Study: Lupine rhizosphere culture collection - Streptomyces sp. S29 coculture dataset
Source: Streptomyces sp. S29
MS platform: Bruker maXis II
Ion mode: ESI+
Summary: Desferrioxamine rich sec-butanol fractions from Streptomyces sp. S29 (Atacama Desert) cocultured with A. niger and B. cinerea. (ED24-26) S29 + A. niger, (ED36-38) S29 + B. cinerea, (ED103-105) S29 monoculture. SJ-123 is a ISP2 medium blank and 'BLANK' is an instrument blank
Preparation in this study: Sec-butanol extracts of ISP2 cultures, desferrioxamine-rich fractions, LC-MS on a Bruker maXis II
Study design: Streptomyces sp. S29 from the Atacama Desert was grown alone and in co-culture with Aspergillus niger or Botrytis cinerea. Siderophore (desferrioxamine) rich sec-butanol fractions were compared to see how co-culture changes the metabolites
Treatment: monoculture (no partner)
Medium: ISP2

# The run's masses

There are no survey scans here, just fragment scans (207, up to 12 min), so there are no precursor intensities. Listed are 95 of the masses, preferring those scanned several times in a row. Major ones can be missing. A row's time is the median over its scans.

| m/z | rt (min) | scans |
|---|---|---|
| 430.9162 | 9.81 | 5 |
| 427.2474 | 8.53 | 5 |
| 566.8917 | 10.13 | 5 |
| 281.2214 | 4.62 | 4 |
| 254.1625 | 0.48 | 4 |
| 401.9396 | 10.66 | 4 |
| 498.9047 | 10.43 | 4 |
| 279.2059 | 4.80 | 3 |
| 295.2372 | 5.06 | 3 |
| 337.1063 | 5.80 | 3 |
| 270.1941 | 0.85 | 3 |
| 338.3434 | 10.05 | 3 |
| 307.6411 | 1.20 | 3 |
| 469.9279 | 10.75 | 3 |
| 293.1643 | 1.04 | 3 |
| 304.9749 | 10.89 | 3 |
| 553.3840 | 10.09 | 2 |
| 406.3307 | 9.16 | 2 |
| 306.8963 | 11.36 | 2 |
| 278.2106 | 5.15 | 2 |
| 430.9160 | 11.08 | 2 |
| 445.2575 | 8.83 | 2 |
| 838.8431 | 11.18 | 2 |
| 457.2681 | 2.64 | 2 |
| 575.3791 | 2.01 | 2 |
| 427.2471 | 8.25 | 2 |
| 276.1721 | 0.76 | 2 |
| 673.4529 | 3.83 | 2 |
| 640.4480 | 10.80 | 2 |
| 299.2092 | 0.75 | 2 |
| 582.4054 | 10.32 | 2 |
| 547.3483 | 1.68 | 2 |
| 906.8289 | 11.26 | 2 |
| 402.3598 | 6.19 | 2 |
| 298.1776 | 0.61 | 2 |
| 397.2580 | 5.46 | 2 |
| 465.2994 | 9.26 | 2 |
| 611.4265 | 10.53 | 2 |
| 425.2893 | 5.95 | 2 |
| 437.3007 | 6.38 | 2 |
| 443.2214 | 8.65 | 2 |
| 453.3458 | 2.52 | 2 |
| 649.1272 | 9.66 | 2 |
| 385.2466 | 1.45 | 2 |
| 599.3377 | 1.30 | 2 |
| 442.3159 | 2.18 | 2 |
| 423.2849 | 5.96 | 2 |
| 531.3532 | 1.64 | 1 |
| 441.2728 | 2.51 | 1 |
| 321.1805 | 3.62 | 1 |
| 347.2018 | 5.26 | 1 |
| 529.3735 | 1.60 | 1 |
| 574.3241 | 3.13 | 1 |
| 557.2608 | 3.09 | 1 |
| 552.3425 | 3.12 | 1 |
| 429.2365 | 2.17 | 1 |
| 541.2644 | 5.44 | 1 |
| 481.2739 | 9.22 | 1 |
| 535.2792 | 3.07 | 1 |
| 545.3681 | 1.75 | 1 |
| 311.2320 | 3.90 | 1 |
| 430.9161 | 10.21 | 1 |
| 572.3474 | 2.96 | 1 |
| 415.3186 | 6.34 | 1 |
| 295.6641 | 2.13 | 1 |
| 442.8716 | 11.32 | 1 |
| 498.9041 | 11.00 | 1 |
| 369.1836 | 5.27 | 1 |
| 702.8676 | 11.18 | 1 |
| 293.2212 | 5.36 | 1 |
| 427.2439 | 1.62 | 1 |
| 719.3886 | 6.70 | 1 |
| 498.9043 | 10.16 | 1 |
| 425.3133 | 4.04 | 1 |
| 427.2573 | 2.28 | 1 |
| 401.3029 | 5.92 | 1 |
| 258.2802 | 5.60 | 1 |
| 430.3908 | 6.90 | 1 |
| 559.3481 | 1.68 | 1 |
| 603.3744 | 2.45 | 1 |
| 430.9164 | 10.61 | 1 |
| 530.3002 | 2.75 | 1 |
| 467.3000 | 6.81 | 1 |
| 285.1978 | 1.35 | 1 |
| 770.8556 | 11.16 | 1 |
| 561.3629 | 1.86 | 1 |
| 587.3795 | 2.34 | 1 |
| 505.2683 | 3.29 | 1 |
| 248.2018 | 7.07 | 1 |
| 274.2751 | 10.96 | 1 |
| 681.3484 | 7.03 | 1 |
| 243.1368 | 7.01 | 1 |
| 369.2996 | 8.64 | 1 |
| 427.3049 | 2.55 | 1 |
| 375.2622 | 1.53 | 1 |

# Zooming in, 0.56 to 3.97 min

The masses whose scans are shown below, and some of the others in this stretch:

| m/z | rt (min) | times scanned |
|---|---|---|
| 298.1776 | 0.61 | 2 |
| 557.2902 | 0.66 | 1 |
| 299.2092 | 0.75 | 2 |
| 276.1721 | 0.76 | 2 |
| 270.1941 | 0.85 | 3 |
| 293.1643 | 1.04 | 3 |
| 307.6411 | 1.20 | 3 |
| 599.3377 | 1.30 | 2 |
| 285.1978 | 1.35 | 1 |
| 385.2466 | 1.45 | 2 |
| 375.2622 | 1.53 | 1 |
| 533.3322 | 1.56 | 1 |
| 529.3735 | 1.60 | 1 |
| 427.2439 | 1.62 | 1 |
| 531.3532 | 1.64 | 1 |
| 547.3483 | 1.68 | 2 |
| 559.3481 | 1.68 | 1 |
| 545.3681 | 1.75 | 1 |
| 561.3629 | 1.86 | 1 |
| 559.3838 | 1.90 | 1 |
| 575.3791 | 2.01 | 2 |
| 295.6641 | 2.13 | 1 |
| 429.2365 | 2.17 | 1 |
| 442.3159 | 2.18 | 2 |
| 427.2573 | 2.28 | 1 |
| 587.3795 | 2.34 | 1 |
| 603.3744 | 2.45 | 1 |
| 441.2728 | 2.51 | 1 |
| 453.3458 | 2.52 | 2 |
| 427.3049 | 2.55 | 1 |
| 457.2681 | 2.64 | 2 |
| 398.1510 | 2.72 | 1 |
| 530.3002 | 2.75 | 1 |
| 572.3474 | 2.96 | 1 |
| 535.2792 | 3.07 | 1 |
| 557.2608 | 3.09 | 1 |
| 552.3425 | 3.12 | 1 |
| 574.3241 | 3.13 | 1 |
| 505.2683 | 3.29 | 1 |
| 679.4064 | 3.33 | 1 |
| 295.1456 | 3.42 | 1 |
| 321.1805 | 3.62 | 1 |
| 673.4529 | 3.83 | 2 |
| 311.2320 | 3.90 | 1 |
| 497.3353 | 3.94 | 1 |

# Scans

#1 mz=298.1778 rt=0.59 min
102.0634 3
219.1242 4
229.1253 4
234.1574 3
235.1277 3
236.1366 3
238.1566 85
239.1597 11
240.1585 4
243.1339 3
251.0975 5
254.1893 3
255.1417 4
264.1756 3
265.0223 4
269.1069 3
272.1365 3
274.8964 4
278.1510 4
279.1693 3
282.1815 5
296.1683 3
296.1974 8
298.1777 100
Ranked ion formulas (unconfirmed): C14H24N3O4+, score 0.12. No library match.

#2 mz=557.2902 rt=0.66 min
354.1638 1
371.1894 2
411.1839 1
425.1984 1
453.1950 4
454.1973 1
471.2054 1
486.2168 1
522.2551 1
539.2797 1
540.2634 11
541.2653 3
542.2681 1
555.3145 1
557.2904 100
Formula: undetermined. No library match.

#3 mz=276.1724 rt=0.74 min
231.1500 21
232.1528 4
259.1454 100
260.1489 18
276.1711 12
Ion formula probably C15H22N3O2+. This scan alone may not settle the call.

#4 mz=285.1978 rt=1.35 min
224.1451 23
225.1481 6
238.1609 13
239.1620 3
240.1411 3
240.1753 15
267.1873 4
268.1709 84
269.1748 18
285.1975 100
Losses from the precursor: NH3 to 268.1709, CH3NO to 240.1753. Ranked ion formulas (unconfirmed): C18H25N2O+, score 0.92. The first would be C18H24N2O as [M+H]+. If C18H25N2O+: fragment formulas: 268.1709 C18H22NO+, 240.1753 C17H22N+. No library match.

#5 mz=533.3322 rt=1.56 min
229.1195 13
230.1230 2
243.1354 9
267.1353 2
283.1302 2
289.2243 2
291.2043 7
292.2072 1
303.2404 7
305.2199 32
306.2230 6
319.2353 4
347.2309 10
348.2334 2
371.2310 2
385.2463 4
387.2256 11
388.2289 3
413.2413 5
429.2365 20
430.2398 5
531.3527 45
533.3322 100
Ion formula probably C23H45N6O8+.
Annotated peaks: 229.1195 C11H13N6+; 243.1354 C12H15N6+; 289.2243 C13H29N4O3+; 533.3322 C23H45N6O8+ precursor
Candidates for C23H44N6O8 [M+H]+, with the chance of each: 0.07 CC(=O)N(O)CCCCNC(=O)CCC(=O)N(O)CCCCNC(=O)CCC(=O)N(O)CCCCCN; 0.03 CC(=O)N(O)CCCCNC(=O)CCC(=O)N(O)CCCCCN(O)C(=O)CCC(=O)NCCCCN; 0.90 none of these

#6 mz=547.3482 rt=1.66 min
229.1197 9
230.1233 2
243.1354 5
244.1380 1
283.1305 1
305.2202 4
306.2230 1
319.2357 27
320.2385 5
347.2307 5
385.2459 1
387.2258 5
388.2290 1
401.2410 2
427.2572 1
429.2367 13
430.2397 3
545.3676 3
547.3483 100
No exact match. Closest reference: C3 acyl DFO-B, CCCC(=O)N(O)CCCCCNC(=O)CCC(=O)N(O)CCCCCNC(=O)CCC(=O)N(O)CCCCCN ([M+H]+ 589.3919), shifted by -42.0470 (-C3H6). 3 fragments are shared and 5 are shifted. So [M+H]+ of C24H46N6O8. The scaffold is a hypothesis.
Annotated peaks: 229.1197 C11H13N6+; 547.3483 C24H47N6O8+ precursor

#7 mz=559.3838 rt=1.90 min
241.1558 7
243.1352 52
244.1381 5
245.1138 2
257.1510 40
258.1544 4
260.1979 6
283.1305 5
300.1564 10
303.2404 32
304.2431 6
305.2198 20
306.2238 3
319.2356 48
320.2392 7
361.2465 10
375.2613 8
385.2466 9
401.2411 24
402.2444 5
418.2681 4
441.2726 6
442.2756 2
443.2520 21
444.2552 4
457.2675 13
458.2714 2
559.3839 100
C26H51N6O7+; most likely C26H50N6O7 as [M+H]+. No structure assigned.
Annotated peaks: 241.1558 C12H21N2O3+; 243.1352 C12H15N6+; 257.1510 C13H17N6+; 283.1305 C14H15N6O+; 300.1564 C13H22N3O5+; 375.2613 C17H35N4O5+; 385.2466 C20H35NO6+•; 443.2520 C20H35N4O7+; 457.2675 C21H37N4O7+; 559.3839 C26H51N6O7+ precursor

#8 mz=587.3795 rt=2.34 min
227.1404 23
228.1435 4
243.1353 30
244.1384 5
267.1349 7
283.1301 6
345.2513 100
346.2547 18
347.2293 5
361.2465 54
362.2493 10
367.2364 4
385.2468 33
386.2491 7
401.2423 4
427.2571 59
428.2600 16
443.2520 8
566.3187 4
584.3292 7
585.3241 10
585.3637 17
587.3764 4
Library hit: CC(=O)NCCCCCNC(=O)CCC(=O)NCCCCCN(O)C(=O)CCC(=O)NCCCCCN(O)C(C)=O; C27H50N6O8; [M+H]+. No standard was run, so an isomer is possible.
Annotated peaks: 243.1353 C12H15N6+; 347.2293 C15H31N4O5+; 385.2468 C20H35NO6+•; 587.3764 C27H51N6O8+ precursor

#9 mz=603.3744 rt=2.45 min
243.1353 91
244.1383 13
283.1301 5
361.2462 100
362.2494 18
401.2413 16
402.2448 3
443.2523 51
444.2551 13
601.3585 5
[M+H]+ of C27H50N6O9; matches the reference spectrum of CC(=O)NCCCCCN(O)C(=O)CCC(=O)NCCCCCN(O)C(=O)CCC(=O)NCCCCCN(O)C(C)=O. Compound class: Fatty Acyls.
Annotated peaks: 243.1353 C12H15N6+; 443.2523 C25H35N2O5+

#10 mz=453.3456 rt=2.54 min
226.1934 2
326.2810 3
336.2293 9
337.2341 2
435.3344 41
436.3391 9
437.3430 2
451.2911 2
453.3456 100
[M+H]+ of C24H44N4O4; best candidate, uncertain: O=C1CCCCC(=O)NCCCCCCNC(=O)CCCCC(=O)NCCCCCCN1. Likely class: Lactams.
Annotated peaks: 326.2810 C18H36N3O2+; 435.3344 C24H43N4O3+; 453.3456 C24H45N4O4+ precursor
Candidates for C24H44N4O4 [M+H]+, with the chance of each: 0.62 O=C1CCCCC(=O)NCCCCCCNC(=O)CCCCC(=O)NCCCCCCN1; 0.08 O=C1CCCCCNC(=O)CCCCCNC(=O)CCCCCNC(=O)CCCCCN1; 0.30 none of these

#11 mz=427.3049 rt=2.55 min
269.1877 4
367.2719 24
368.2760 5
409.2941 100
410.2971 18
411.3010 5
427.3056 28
Formula: undetermined. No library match.

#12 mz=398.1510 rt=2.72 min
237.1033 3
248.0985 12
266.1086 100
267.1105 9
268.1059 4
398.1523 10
[M+H]+ of C16H23N5O5S; best candidate, uncertain: 2-Methylthioribosyl-trans-zeatin, CSc1nc(NCC=C(C)CO)c2ncn(C3OC(CO)C(O)C3O)c2n1.
Annotated peaks: 248.0985 C7H14N5O5+; 266.1086 C13H18N2O2S+•; 398.1523 C16H24N5O5S+ precursor
Candidates for C16H23N5O5S [M+H]+, with the chance of each: 0.66 2-Methylthioribosyl-trans-zeatin, CSc1nc(NCC=C(C)CO)c2ncn(C3OC(CO)C(O)C3O)c2n1; 0.34 none of these

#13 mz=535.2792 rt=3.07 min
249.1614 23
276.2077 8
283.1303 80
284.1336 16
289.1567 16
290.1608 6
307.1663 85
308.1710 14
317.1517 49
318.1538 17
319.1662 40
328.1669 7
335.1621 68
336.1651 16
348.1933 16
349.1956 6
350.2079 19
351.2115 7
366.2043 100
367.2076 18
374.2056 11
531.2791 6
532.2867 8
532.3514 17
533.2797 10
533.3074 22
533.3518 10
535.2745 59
Ranked ion formulas (unconfirmed): C24H44N2O9P+, score 0.19. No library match.

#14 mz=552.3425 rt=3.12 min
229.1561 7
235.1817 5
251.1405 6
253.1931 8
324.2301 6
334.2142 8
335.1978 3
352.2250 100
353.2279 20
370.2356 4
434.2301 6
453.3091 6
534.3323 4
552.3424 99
Ion formula probably C30H47N3NaO5+.
Annotated peaks: 229.1561 C14H22NaO+; 235.1817 C14H23N2O+; 251.1405 C16H20NaO+; 324.2301 C20H31NNaO+; 334.2142 C21H29NNaO+; 352.2250 C21H31NNaO2+; 434.2301 C25H33NNaO4+; 552.3424 C30H47N3NaO5+ precursor

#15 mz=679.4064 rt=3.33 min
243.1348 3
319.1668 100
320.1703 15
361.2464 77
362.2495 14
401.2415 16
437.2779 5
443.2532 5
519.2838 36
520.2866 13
C33H55N6O9+; most likely C33H54N6O9 as [M+H]+. No structure assigned. Likely class: Benzene and substituted derivatives.
Annotated peaks: 443.2532 C25H35N2O5+
Candidates for C33H54N6O9 [M+H]+, with the chance of each: 0.19 CC(=O)N(O)CCCCCNC(=O)CCC(=O)N(O)CCCCCNC(=O)CCC(=O)N(O)CCCCCNC(=O)Cc1ccccc1; 0.81 none of these

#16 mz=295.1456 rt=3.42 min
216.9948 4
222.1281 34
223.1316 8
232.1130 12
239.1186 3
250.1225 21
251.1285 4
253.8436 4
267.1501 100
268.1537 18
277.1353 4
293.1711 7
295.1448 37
Ion formula C18H19N2O2+; adduct and structure open.
Annotated peaks: 222.1281 C16H16N+; 232.1130 C17H14N+; 250.1225 C17H16NO+; 267.1501 C17H19N2O+; 295.1448 C18H19N2O2+ precursor

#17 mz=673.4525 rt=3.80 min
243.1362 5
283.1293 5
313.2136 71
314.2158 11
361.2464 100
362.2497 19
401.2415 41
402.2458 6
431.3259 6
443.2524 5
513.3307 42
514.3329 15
Level 3: related to the [M+H]+ ion of C2 acyl DFO-D, CCC(=O)N(O)CCCCCNC(=O)CCC(=O)N(O)CCCCCNC(=O)CCC(=O)N(O)CCCCCNC(C)=O, with +C4H8 (+56.0626 Da). (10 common, 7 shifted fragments) So [M+H]+ of C32H60N6O9.
Annotated peaks: 243.1362 C12H15N6+; 431.3259 C26H43N2O3+

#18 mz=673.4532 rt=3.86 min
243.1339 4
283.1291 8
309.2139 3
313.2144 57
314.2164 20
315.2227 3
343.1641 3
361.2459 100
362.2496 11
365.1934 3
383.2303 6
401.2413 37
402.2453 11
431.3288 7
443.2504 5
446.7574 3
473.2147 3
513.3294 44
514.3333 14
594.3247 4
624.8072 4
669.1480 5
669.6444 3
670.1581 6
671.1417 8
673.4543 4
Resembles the [M+H]+ spectrum of C2 acyl DFO-D (CCC(=O)N(O)CCCCCNC(=O)CCC(=O)N(O)CCCCCNC(=O)CCC(=O)N(O)CCCCCNC(C)=O, m/z 617.3869); the precursor differs by +C4H8. (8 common, 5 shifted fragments) So [M+H]+ of C32H60N6O9. The link is tentative.
Annotated peaks: 243.1339 C11H19N2O4+; 313.2144 C17H25N6+; 443.2504 C20H35N4O7+; 513.3294 C25H45N4O7+; 673.4543 C32H61N6O9+ precursor

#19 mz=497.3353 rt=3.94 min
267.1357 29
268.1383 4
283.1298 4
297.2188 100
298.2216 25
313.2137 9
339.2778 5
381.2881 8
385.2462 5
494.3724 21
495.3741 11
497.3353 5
Formula: undetermined. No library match. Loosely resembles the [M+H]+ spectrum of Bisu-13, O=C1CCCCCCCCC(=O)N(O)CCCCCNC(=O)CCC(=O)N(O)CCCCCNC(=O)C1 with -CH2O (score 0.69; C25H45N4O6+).

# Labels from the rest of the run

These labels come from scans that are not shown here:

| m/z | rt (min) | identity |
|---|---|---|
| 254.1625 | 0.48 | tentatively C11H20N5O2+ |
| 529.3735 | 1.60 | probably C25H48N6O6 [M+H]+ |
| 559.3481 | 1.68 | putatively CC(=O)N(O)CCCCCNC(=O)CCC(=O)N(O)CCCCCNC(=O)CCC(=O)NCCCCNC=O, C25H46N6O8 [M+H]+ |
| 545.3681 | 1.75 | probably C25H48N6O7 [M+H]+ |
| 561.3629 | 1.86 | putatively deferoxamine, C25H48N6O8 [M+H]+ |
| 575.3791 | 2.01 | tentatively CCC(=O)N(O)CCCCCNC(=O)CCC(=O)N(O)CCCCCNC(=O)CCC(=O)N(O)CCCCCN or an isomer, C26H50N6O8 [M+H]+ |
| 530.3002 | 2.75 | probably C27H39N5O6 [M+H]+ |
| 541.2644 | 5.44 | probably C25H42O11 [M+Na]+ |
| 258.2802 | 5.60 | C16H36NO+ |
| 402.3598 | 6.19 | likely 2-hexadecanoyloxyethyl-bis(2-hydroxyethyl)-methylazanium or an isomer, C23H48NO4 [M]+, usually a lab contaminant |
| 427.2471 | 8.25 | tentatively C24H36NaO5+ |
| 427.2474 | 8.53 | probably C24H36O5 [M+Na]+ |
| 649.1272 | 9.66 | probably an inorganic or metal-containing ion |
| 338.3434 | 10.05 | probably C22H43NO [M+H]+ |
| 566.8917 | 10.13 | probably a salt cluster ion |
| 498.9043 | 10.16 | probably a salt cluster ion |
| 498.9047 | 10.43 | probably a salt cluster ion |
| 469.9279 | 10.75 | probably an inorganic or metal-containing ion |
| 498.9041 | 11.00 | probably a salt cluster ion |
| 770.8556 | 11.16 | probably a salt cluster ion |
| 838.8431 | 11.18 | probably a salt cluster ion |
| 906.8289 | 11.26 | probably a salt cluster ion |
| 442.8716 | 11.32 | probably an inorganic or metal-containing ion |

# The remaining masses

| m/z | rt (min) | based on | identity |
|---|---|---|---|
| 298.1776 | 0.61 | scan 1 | no label |
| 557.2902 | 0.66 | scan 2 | no label |
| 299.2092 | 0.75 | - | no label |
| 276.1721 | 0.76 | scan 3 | tentatively C15H22N3O2+ |
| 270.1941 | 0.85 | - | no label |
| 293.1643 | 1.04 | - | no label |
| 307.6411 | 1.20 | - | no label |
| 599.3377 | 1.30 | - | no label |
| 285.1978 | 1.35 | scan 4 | no label |
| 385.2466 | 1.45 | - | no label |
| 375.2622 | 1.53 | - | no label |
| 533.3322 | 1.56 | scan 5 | tentatively C23H45N6O8+ |
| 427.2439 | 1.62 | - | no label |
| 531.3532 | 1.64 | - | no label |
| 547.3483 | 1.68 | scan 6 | probably C24H46N6O8 [M+H]+ |
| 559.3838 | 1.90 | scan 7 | probably C26H50N6O7 [M+H]+ |
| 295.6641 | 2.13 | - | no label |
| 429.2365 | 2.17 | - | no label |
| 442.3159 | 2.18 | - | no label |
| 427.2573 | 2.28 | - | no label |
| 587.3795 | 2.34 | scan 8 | putatively CC(=O)NCCCCCNC(=O)CCC(=O)NCCCCCN(O)C(=O)CCC(=O)NCCCCCN(O)C(C)=O, C27H50N6O8 [M+H]+ |
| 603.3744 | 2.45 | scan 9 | putatively CC(=O)NCCCCCN(O)C(=O)CCC(=O)NCCCCCN(O)C(=O)CCC(=O)NCCCCCN(O)C(C)=O, C27H50N6O9 [M+H]+ |
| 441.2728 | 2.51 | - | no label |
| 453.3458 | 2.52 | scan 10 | tentatively O=C1CCCCC(=O)NCCCCCCNC(=O)CCCCC(=O)NCCCCCCN1, C24H44N4O4 [M+H]+, usually a lab contaminant |
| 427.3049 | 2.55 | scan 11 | no label |
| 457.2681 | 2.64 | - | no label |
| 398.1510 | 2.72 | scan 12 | tentatively 2-Methylthioribosyl-trans-zeatin, C16H23N5O5S [M+H]+ |
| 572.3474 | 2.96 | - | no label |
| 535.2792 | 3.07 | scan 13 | no label |
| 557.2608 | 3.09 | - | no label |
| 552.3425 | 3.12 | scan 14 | tentatively C30H47N3NaO5+ |
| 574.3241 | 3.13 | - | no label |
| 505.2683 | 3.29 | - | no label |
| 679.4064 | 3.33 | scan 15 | probably C33H54N6O9 [M+H]+ |
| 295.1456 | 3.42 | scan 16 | C18H19N2O2+ |
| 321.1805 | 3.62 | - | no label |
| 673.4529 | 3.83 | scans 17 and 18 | probably C32H60N6O9 [M+H]+ |
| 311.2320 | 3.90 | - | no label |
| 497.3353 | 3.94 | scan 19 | no label |
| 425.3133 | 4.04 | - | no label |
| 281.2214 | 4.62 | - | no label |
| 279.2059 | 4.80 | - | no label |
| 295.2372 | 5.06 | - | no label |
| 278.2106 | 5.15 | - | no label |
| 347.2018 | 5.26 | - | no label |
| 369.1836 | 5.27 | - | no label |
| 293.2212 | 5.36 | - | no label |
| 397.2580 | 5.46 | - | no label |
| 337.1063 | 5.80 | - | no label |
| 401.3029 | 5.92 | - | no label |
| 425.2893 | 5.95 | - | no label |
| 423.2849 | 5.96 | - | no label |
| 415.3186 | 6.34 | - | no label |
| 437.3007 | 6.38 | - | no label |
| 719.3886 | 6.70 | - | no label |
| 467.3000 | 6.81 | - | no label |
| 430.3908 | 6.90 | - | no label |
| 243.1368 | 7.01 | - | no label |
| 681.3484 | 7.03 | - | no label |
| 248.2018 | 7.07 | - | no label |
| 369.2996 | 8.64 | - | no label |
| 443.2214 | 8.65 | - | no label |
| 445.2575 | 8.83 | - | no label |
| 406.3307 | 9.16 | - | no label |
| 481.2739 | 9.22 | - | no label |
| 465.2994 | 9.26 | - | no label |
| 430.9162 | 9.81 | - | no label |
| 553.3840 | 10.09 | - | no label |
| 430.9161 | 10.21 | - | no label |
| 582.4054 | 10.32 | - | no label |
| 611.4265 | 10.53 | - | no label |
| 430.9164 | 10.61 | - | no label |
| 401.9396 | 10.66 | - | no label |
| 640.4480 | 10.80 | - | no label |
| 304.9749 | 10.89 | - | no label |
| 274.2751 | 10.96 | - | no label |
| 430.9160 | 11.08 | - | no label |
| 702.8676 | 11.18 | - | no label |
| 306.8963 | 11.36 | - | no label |